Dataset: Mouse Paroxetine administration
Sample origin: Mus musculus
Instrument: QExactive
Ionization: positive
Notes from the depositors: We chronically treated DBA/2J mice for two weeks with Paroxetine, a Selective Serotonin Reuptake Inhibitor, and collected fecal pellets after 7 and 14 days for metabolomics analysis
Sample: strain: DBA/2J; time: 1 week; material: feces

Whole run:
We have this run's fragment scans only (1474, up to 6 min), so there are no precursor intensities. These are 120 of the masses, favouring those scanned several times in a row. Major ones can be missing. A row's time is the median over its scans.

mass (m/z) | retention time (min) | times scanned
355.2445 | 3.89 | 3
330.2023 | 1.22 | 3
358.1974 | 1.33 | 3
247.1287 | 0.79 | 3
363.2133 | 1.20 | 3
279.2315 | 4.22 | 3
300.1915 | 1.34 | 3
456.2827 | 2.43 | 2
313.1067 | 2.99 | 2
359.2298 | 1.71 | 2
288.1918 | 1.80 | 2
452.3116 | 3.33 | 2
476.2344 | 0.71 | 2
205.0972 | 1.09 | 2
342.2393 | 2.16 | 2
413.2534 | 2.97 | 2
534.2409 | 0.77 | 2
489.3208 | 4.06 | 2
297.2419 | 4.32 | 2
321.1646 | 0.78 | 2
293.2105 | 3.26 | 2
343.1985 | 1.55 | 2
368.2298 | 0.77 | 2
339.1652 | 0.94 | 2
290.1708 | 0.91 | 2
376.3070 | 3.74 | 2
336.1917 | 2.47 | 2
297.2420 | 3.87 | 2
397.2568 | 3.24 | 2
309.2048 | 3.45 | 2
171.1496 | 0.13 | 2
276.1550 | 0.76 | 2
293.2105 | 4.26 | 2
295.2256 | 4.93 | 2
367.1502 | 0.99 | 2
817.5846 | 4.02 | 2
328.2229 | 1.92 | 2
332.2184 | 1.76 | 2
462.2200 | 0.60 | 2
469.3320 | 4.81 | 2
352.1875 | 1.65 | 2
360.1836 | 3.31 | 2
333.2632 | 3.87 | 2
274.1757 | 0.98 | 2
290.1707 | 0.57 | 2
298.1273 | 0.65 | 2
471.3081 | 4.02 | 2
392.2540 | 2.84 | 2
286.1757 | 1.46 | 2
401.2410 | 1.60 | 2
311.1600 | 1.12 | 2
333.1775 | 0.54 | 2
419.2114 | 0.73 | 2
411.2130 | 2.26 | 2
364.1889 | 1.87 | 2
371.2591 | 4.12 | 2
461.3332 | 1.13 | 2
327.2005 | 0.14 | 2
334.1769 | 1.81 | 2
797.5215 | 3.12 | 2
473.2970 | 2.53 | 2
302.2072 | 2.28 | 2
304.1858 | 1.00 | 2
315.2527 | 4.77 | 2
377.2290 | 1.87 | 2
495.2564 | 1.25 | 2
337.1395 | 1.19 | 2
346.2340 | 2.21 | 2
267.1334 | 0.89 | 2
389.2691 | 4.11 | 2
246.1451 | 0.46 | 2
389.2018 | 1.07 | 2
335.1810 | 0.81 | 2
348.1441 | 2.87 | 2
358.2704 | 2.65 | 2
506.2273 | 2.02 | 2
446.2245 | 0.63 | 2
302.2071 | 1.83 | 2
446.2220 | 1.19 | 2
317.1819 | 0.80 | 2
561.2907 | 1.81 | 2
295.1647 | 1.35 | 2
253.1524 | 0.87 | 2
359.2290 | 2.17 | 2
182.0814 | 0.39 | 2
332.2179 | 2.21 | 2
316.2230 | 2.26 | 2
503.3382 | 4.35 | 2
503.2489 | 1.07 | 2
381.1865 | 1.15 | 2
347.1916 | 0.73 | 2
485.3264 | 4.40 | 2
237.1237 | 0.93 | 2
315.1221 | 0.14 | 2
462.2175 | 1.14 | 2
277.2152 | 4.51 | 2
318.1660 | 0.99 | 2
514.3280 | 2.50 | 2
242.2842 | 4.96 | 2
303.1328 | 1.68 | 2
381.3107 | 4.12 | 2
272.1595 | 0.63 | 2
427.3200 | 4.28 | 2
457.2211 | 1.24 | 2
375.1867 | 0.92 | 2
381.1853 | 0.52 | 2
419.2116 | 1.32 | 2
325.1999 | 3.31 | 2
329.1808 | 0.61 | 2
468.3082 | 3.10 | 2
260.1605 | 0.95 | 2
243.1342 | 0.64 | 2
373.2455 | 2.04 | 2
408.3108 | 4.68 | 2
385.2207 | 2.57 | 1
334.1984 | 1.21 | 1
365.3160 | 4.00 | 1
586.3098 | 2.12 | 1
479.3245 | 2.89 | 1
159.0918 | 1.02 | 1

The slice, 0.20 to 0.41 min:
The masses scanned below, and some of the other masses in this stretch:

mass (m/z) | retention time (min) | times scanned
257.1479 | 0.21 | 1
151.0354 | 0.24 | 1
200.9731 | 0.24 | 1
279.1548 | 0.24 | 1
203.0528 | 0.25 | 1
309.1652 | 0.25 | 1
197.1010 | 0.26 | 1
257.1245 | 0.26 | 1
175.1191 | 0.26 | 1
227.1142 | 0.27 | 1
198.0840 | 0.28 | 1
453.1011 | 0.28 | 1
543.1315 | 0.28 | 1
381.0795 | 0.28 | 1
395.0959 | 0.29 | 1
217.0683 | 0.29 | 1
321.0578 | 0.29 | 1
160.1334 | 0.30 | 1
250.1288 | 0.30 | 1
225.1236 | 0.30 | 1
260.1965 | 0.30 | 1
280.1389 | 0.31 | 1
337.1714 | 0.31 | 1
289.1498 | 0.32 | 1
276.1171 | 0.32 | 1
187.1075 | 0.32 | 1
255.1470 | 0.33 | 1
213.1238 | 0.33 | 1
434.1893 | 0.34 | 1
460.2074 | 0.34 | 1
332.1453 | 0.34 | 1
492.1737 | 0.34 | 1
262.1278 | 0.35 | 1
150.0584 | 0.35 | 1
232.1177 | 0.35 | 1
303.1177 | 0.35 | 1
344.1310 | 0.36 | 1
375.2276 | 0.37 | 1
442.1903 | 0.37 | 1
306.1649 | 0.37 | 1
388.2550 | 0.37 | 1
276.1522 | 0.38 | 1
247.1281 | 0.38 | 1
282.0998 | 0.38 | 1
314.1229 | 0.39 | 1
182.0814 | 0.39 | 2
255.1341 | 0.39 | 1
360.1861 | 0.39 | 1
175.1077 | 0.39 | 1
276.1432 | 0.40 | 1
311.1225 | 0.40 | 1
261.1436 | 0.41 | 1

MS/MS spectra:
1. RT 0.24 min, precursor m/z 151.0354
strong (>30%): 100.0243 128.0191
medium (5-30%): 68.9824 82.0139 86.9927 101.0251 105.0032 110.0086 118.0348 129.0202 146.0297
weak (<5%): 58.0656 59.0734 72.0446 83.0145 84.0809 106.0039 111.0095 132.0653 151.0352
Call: Reads as magnesium adduct ion (MgC5H7N2O2+).

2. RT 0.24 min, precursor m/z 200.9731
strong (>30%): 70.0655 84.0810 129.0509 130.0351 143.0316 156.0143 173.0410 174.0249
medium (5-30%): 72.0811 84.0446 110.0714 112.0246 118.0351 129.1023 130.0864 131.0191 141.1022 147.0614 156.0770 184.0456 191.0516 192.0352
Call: No confident formula. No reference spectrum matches.

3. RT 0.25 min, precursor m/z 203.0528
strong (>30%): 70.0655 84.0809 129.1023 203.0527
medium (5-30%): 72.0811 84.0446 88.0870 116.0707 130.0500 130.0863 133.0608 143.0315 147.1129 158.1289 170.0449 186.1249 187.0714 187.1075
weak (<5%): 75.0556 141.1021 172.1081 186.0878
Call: Precursor loses C2H4O2 to 143.0315. Low-mass fragments fit 130.0500 C5H8NO3+, 84.0446 C4H6NO+. Often a marker: 84.0446 (glutamate or glutamine fragment); isomers are possible. No confident formula. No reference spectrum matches.

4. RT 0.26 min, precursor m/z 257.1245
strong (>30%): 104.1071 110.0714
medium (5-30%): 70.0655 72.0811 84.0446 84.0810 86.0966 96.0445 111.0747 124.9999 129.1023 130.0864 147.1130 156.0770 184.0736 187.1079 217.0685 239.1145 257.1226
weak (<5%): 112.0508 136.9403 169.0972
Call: C10H17N4O4+; most likely C10H16N4O4 as [M+H]+. No structure assigned. Class: Carboxylic acids and derivatives.
Fragment ions:
257.1226 C10H17N4O4+ precursor
239.1145 C10H15N4O3+ (H2O lost)
187.1079 C8H15N2O3+ (C2H2N2O lost)
169.0972 C8H13N2O2+ (C2H4N2O2 lost)
156.0770 C6H10N3O2+
147.1130 C6H15N2O2+
130.0864 C6H12NO2+
129.1023 C6H13N2O+
112.0508 C4H6N3O+
110.0714 C5H8N3+
104.1071 C5H14NO+
96.0445 C5H6NO+
86.0966 C5H12N+
84.0810 C5H10N+
84.0446 C4H6NO+
72.0811 C4H10N+
70.0655 C4H8N+
Possible structures for C10H16N4O4 [M+H]+ (probability):
Histidylthreonine, CC(O)C(NC(=O)C(N)Cc1c[nH]cn1)C(=O)O (0.44)
none of these (0.56)

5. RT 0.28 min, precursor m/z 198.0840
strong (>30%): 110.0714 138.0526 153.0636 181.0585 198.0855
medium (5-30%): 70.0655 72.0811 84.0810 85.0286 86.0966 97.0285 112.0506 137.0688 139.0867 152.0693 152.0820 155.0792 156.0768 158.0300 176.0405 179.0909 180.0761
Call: [M+Na]+ of C6H13N3O3, probably Citrulline, NC(=O)NCCCC(N)C(=O)O.
Fragment ions:
198.0855 C6H13N3NaO3+ precursor
181.0585 C6H10N2NaO3+ (NH3 lost)
156.0768 C6H10N3O2+
155.0792 C5H12N2NaO2+ (HNCO lost)
153.0636 C5H10N2NaO2+ (CH3NO lost)
138.0526 C5H9NNaO2+ (CH4N2O lost)
137.0688 C5H10N2NaO+ (CH3NO2 lost)
112.0506 C4H6N3O+
110.0714 C5H8N3+
97.0285 C5H5O2+
86.0966 C5H12N+
85.0286 C4H5O2+
84.0810 C5H10N+
72.0811 C4H10N+
70.0655 C4H8N+
Possible structures for C6H13N3O3 [M+Na]+ (probability):
Citrulline, NC(=O)NCCCC(N)C(=O)O (0.81)
none of these (0.19)

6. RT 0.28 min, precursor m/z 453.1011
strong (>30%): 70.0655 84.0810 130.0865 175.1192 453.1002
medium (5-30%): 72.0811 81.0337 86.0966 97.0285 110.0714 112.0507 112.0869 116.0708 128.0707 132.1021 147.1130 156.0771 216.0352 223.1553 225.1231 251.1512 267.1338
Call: Low-mass fragments fit 116.0708 C5H10NO2+, 86.0966 C5H12N+, 84.0810 C5H10N+, 72.0811 C4H10N+, 70.0655 C4H8N+. Often a marker: 86.0966 (leucine or isoleucine immonium), 84.0810 (lysine or pipecolate immonium), 70.0655 (proline immonium); isomers are possible. Candidate ion formulas, none certain: C14H22N4O11P+, score 0.21. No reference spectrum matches.

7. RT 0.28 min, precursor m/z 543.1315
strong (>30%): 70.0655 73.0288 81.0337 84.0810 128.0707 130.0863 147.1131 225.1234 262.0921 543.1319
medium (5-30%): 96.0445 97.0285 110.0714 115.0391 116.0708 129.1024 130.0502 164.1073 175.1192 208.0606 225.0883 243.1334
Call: Low-mass fragments fit 130.0502 C5H8NO3+, 116.0708 C5H10NO2+, 115.0391 C5H7O3+, 84.0810 C5H10N+, 73.0288 C3H5O2+, 70.0655 C4H8N+. Often a marker: 84.0810 (lysine or pipecolate immonium), 70.0655 (proline immonium); isomers are possible. No confident formula. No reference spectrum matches.

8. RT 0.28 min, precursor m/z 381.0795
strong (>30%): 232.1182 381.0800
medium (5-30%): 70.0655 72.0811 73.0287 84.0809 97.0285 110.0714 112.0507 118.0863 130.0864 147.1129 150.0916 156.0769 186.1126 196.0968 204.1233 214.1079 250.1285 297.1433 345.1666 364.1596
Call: Low-mass fragments fit 147.1129 C6H15N2O2+, 118.0863 C5H12NO2+, 84.0809 C5H10N+, 73.0287 C3H5O2+, 72.0811 C4H10N+, 70.0655 C4H8N+. Often a marker: 84.0809 (lysine or pipecolate immonium), 70.0655 (proline immonium); isomers are possible. No confident formula. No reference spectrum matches.

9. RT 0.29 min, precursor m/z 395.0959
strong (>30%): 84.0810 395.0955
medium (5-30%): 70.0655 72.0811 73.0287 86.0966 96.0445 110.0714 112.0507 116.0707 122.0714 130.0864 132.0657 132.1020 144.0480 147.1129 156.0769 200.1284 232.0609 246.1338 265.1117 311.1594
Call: Low-mass fragments fit 147.1129 C6H15N2O2+, 132.0657 C5H10NO3+, 116.0707 C5H10NO2+, 86.0966 C5H12N+, 84.0810 C5H10N+, 73.0287 C3H5O2+, 72.0811 C4H10N+, 70.0655 C4H8N+. Often a marker: 86.0966 (leucine or isoleucine immonium), 84.0810 (lysine or pipecolate immonium), 70.0655 (proline immonium); isomers are possible. No confident formula. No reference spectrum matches.

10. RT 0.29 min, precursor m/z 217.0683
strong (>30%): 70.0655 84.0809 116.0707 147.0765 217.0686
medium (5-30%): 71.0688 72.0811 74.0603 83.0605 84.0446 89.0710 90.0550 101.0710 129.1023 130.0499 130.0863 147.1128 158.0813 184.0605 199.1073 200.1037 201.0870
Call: Low-mass fragments fit 147.0765 C5H11N2O3+, 101.0710 C4H9N2O+, 84.0446 C4H6NO+, 83.0605 C4H7N2+, 74.0603 C3H8NO+, 70.0655 C4H8N+. Often a marker: 70.0655 (proline immonium); isomers are possible. No confident formula. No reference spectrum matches.

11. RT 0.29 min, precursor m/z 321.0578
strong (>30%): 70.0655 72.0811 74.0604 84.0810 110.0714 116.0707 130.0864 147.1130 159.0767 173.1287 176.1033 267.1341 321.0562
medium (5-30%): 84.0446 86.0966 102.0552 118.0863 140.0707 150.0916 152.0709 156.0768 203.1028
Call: Low-mass fragments fit 118.0863 C5H12NO2+, 116.0707 C5H10NO2+, 102.0552 C4H8NO2+, 86.0966 C5H12N+, 84.0810 C5H10N+, 84.0446 C4H6NO+, 74.0604 C3H8NO+, 72.0811 C4H10N+, 70.0655 C4H8N+. Often a marker: 86.0966 (leucine or isoleucine immonium), 84.0810 (lysine or pipecolate immonium), 84.0446 (glutamate or glutamine fragment); isomers are possible. No confident formula. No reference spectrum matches.

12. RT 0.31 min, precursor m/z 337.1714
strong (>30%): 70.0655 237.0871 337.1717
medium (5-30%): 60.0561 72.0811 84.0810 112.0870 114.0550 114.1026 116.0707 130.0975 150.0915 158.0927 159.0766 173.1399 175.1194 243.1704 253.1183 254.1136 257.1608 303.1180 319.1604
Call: C12H25N4O7+; most likely C12H24N4O7 as [M+H]+. No structure assigned.
Fragment ions:
337.1717 C12H25N4O7+ precursor
319.1604 C12H23N4O6+ (H2O lost)
257.1608 C11H21N4O3+ (CH4O4 lost)
254.1136 C11H16N3O4+
237.0871 C11H13N2O4+
175.1194 C6H15N4O2+
173.1399 C7H17N4O+
159.0766 C6H11N2O3+
158.0927 C6H12N3O2+
150.0915 C9H12NO+
130.0975 C5H12N3O+
116.0707 C5H10NO2+
114.1026 C5H12N3+
114.0550 C5H8NO2+
112.0870 C5H10N3+
84.0810 C5H10N+
72.0811 C4H10N+
70.0655 C4H8N+

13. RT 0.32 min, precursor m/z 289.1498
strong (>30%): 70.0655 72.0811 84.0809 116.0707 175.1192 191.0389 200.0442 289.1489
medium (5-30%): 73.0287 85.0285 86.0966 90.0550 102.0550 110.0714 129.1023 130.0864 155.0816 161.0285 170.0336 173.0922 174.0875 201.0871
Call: C11H21N4O5+; most likely C11H20N4O5 as [M+H]+. No structure assigned. This scan alone may not settle the call.
Fragment ions:
289.1489 C11H21N4O5+ precursor
201.0871 C8H13N2O4+ (C3H8N2O lost)
200.0442 C7H8N2O5+•
175.1192 C6H15N4O2+
174.0875 C6H12N3O3+
173.0922 C7H13N2O3+
155.0816 C7H11N2O2+
130.0864 C6H12NO2+
129.1023 C6H13N2O+
116.0707 C5H10NO2+
110.0714 C5H8N3+
102.0550 C4H8NO2+
90.0550 C3H8NO2+
86.0966 C5H12N+
85.0285 C4H5O2+
84.0809 C5H10N+
73.0287 C3H5O2+
72.0811 C4H10N+
70.0655 C4H8N+

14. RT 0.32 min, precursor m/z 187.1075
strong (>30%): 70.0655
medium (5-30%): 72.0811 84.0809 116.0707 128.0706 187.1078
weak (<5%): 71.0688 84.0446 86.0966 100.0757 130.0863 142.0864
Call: [M+H]+ of C8H14N2O3; a weak lead is Alanyl-proline, CC(N)C(=O)N1CCCC1C(=O)O or something close to it. Class: Carboxylic acids and derivatives.
Fragment ions:
187.1078 C8H15N2O3+ precursor
128.0706 C6H10NO2+ (C2H5NO lost)
116.0707 C5H10NO2+ (C3H5NO lost)
84.0809 C5H10N+
84.0446 C4H6NO+
72.0811 C4H10N+
70.0655 C4H8N+

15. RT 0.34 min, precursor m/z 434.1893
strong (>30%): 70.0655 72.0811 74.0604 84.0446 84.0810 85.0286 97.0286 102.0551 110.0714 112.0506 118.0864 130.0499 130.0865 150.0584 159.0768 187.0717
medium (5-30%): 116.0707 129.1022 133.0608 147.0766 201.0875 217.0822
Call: C17H32N5O4S2+; most likely C17H31N5O4S2 as [M+H]+. No structure assigned. This scan alone may not settle the call.
Fragment ions:
217.0822 C9H17N2S2+
201.0875 C8H13N2O4+
187.0717 C7H11N2O4+
159.0768 C6H11N2O3+
150.0584 C5H12NO2S+
147.0766 C5H11N2O3+
133.0608 C4H9N2O3+
130.0865 C6H12NO2+
130.0499 C5H8NO3+
129.1022 C6H13N2O+
118.0864 C5H12NO2+
116.0707 C5H10NO2+
112.0506 C4H6N3O+
110.0714 C5H8N3+
102.0551 C4H8NO2+
97.0286 C5H5O2+
85.0286 C4H5O2+
84.0810 C5H10N+
84.0446 C4H6NO+
74.0604 C3H8NO+
72.0811 C4H10N+
70.0655 C4H8N+

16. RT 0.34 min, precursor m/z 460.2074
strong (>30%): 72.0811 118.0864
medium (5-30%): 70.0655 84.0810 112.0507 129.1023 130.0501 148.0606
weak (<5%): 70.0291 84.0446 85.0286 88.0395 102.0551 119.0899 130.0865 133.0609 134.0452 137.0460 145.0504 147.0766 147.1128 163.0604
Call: Low-mass fragments fit 130.0501 C5H8NO3+, 118.0864 C5H12NO2+, 84.0810 C5H10N+, 72.0811 C4H10N+, 70.0655 C4H8N+. Candidate ion formulas, none certain: C23H30N3O7+, score 0.22. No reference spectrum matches.

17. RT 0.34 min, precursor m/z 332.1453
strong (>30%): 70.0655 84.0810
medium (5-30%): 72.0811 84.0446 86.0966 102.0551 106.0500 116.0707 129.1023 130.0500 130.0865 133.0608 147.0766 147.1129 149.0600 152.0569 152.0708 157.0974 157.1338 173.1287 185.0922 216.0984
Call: Candidate ion formulas, none certain: C13H22N3O7+, score 0.88. Top candidate: [M+H]+ of C13H21N3O7. Assuming C13H22N3O7+: peaks explained: 216.0984 C8H14N3O4+, 185.0922 C8H13N2O3+, 173.1287 C8H17N2O2+, 157.1338 C8H17N2O+, 157.0974 C7H13N2O2+, 152.0708 C8H10NO2+, 149.0600 C9H9O2+, 147.1129 C6H15N2O2+, 147.0766 C5H11N2O3+, 133.0608 C4H9N2O3+, 130.0865 C6H12NO2+, 130.0500 C5H8NO3+, 129.1023 C6H13N2O+, 116.0707 C5H10NO2+, 106.0500 C3H8NO3+, 102.0551 C4H8NO2+, 86.0966 C5H12N+, 84.0810 C5H10N+, 84.0446 C4H6NO+, 72.0811 C4H10N+, 70.0655 C4H8N+. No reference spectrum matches.

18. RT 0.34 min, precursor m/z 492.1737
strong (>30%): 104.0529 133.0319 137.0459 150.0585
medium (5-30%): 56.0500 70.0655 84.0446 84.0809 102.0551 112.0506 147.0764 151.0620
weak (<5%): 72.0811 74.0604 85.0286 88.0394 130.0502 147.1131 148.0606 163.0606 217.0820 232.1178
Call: Low-mass fragments fit 147.0764 C5H11N2O3+, 102.0551 C4H8NO2+, 84.0809 C5H10N+, 84.0446 C4H6NO+, 70.0655 C4H8N+, 56.0500 C3H6N+. No confident formula. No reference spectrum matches.

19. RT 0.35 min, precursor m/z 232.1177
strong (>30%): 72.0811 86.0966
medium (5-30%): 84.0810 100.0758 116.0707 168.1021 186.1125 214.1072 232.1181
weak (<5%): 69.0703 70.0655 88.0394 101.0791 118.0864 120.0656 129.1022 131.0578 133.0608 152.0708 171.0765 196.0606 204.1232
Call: Composition C10H18NO5+; not identified further. Class: Carboxylic acids and derivatives. This scan alone may not settle the call.
Fragment ions:
232.1181 C10H18NO5+ precursor
214.1072 C10H16NO4+ (H2O lost)
186.1125 C9H16NO3+ (CH2O2 lost)
168.1021 C9H14NO2+ (CH2O2 + H2O lost)
116.0707 C5H10NO2+
100.0758 C5H10NO+
86.0966 C5H12N+
84.0810 C5H10N+
72.0811 C4H10N+
70.0655 C4H8N+

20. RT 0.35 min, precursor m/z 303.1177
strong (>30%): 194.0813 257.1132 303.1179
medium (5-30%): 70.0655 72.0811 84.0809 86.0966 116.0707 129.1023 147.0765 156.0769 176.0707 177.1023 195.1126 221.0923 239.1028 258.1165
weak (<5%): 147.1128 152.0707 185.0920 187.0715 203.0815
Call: C12H19N2O7+; most likely C12H18N2O7 as [M+H]+. No structure assigned. Class: Carboxylic acids and derivatives.
Fragment ions:
303.1179 C12H19N2O7+ precursor
257.1132 C11H17N2O5+ (CH2O2 lost)
239.1028 C11H15N2O4+ (CH2O2 + H2O lost)
221.0923 C11H13N2O3+
203.0815 C11H11N2O2+
195.1126 C10H15N2O2+
194.0813 C10H12NO3+
187.0715 C7H11N2O4+
185.0920 C8H13N2O3+
177.1023 C10H13N2O+
176.0707 C10H10NO2+
152.0707 C8H10NO2+
147.1128 C6H15N2O2+
147.0765 C5H11N2O3+
129.1023 C6H13N2O+
116.0707 C5H10NO2+
86.0966 C5H12N+
84.0809 C5H10N+
72.0811 C4H10N+
70.0655 C4H8N+

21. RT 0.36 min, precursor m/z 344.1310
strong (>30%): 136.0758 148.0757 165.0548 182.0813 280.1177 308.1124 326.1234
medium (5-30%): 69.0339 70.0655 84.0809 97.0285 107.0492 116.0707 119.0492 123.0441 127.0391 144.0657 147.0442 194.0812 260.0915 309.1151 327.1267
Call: C15H22NO8+; most likely C15H21NO8 as [M+H]+. No structure assigned. Class: Carboxylic acids and derivatives.
Fragment ions:
326.1234 C15H20NO7+ (H2O lost)
308.1124 C15H18NO6+ (2 H2O lost)
280.1177 C14H18NO5+ (CH2O2 + H2O lost)
260.0915 C14H14NO4+
194.0812 C10H12NO3+
182.0813 C9H12NO3+
165.0548 C9H9O3+
148.0757 C9H10NO+
147.0442 C9H7O2+
144.0657 C6H10NO3+
136.0758 C8H10NO+
127.0391 C6H7O3+
123.0441 C7H7O2+
119.0492 C8H7O+
116.0707 C5H10NO2+
107.0492 C7H7O+
97.0285 C5H5O2+
84.0809 C5H10N+
70.0655 C4H8N+
69.0339 C4H5O+
Possible structures for C15H21NO8 [M+H]+ (probability):
N-(1-deoxy-fructopyranos-1-yl)-tyrosine betaine, O=C(O)C(Cc1ccc(O)cc1)NCC1(O)OCC(O)C(O)C1O (0.18)
N-Fructosyl tyrosine, O=C(O)C(Cc1ccc(O)cc1)NCC1(O)OC(CO)C(O)C1O (0.17)
O=C(O)C(Cc1ccc(O)cc1)NCC(=O)C(O)C(O)C(O)CO (0.03)
none of these (0.62)

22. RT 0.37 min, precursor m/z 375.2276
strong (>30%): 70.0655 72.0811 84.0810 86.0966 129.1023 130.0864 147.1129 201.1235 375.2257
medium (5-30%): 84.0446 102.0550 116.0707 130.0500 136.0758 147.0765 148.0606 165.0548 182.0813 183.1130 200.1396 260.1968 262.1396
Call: Low-mass fragments fit 147.1129 C6H15N2O2+, 147.0765 C5H11N2O3+, 130.0500 C5H8NO3+, 116.0707 C5H10NO2+, 102.0550 C4H8NO2+, 86.0966 C5H12N+, 84.0810 C5H10N+, 84.0446 C4H6NO+, 72.0811 C4H10N+, 70.0655 C4H8N+. Often a marker: 86.0966 (leucine or isoleucine immonium), 84.0810 (lysine or pipecolate immonium), 84.0446 (glutamate or glutamine fragment); isomers are possible. Candidate ion formulas, none certain: C21H31N2O4+, score 0.33. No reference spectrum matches.

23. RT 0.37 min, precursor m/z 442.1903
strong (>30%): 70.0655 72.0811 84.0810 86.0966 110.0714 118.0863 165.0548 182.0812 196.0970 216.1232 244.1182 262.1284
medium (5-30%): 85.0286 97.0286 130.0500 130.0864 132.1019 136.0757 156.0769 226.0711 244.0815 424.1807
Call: C17H32NO12+; most likely C17H31NO12 as [M+H]+. No structure assigned. This scan alone may not settle the call.
Fragment ions:
424.1807 C17H30NO11+ (H2O lost)
262.1284 C11H20NO6+
244.1182 C11H18NO5+
226.0711 C10H12NO5+
216.1232 C10H18NO4+
196.0970 C10H14NO3+
182.0812 C9H12NO3+
165.0548 C9H9O3+
136.0757 C8H10NO+
132.1019 C6H14NO2+
130.0864 C6H12NO2+
130.0500 C5H8NO3+
118.0863 C5H12NO2+
97.0286 C5H5O2+
86.0966 C5H12N+
85.0286 C4H5O2+
84.0810 C5H10N+
72.0811 C4H10N+
70.0655 C4H8N+

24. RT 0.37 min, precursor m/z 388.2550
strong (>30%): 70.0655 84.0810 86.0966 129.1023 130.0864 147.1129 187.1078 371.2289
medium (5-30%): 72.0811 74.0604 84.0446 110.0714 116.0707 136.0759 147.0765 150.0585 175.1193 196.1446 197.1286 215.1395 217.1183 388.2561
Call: C17H34N5O5+; most likely C17H33N5O5 as [M+H]+. No structure assigned. Class: Polypeptides.
Fragment ions:
388.2561 C17H34N5O5+ precursor
371.2289 C17H31N4O5+ (NH3 lost)
217.1183 C9H17N2O4+
215.1395 C10H19N2O3+
197.1286 C10H17N2O2+
196.1446 C10H18N3O+
187.1078 C8H15N2O3+
175.1193 C6H15N4O2+
147.1129 C6H15N2O2+
147.0765 C5H11N2O3+
136.0759 C8H10NO+
130.0864 C6H12NO2+
129.1023 C6H13N2O+
116.0707 C5H10NO2+
110.0714 C5H8N3+
86.0966 C5H12N+
84.0810 C5H10N+
84.0446 C4H6NO+
74.0604 C3H8NO+
72.0811 C4H10N+
70.0655 C4H8N+
Possible structures for C17H33N5O5 [M+H]+ (probability):
glutaminylisoleucyllysine, CCC(C)C(NC(=O)C(N)CCC(N)=O)C(=O)NC(CCCCN)C(=O)O (0.16)
glutaminylleucyllysine, CC(C)CC(NC(=O)C(N)CCC(N)=O)C(=O)NC(CCCCN)C(=O)O (0.14)
none of these (0.70)

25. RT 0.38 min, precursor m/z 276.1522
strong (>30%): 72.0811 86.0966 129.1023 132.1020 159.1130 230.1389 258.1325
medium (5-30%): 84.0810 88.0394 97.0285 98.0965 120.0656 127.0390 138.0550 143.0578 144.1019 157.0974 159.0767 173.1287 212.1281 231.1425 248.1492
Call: Low-mass fragments fit 98.0965 C6H12N+, 86.0966 C5H12N+, 84.0810 C5H10N+, 72.0811 C4H10N+. Often a marker: 86.0966 (leucine or isoleucine immonium), 84.0810 (lysine or pipecolate immonium); isomers are possible. No confident formula. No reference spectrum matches.

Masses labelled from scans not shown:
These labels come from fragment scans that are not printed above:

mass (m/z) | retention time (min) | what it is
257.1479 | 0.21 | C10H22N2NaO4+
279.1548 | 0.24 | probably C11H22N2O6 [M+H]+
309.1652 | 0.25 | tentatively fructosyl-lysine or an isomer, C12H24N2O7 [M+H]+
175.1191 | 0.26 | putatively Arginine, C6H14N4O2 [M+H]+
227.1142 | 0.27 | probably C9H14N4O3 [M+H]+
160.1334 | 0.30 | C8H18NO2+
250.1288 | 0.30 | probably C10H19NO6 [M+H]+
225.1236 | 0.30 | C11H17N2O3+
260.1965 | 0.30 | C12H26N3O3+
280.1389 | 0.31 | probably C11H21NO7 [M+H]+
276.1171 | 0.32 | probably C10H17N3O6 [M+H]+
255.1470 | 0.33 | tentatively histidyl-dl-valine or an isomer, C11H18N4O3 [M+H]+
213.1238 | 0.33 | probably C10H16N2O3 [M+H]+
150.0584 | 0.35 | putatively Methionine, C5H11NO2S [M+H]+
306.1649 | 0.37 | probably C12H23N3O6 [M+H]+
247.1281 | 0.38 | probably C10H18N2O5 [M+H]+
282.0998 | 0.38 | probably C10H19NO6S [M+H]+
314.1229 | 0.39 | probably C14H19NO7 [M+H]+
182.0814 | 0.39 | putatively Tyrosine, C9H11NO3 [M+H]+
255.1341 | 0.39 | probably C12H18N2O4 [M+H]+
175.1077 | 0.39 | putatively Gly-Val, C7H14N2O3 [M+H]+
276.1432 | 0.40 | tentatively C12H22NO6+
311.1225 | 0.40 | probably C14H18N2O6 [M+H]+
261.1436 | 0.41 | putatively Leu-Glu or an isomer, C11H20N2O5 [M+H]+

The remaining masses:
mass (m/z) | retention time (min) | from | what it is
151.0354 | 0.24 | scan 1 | probably a magnesium adduct ion
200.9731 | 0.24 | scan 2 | unknown
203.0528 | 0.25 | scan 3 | unknown
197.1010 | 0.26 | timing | probably [M+Na]+ of the molecule that gives 175.1191 (putatively Arginine)
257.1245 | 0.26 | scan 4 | probably C10H16N4O4 [M+H]+
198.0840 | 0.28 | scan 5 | likely Citrulline, C6H13N3O3 [M+Na]+
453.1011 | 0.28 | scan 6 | unknown
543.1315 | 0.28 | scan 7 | unknown
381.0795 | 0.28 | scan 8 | unknown
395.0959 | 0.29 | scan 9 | unknown
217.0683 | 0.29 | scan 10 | unknown
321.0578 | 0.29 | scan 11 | unknown
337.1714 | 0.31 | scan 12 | probably C12H24N4O7 [M+H]+
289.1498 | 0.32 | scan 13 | probably C11H20N4O5 [M+H]+
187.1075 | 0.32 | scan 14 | tentatively Alanyl-proline or an isomer, C8H14N2O3 [M+H]+
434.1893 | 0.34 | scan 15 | probably C17H31N5O4S2 [M+H]+
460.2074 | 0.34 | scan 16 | unknown
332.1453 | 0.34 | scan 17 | unknown
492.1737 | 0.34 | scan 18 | unknown
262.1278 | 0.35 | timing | probably [M+H-H2O]+ of the molecule that gives 280.1389 (C11H21NO7)
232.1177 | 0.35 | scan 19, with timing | probably [M+H-H2O]+ of the molecule that gives 250.1288 (C10H19NO6)
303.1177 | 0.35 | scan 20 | probably C12H18N2O7 [M+H]+
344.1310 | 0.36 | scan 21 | probably C15H21NO8 [M+H]+
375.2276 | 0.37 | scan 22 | unknown
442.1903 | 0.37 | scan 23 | probably C17H31NO12 [M+H]+
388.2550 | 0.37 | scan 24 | probably C17H33N5O5 [M+H]+
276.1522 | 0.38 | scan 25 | unknown
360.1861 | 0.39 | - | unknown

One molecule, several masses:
- At 0.26 min, 2 masses probably come from one molecule, putatively Arginine (C6H14N4O2): 175.1191 [M+H]+ and 197.1010 [M+Na]+.
- At 0.30 min, 2 masses probably come from one molecule, C10H19NO6: 250.1288 [M+H]+ and 232.1177 [M+H-H2O]+.
- At 0.31 min, 2 masses probably come from one molecule, C11H21NO7: 280.1389 [M+H]+ and 262.1278 [M+H-H2O]+.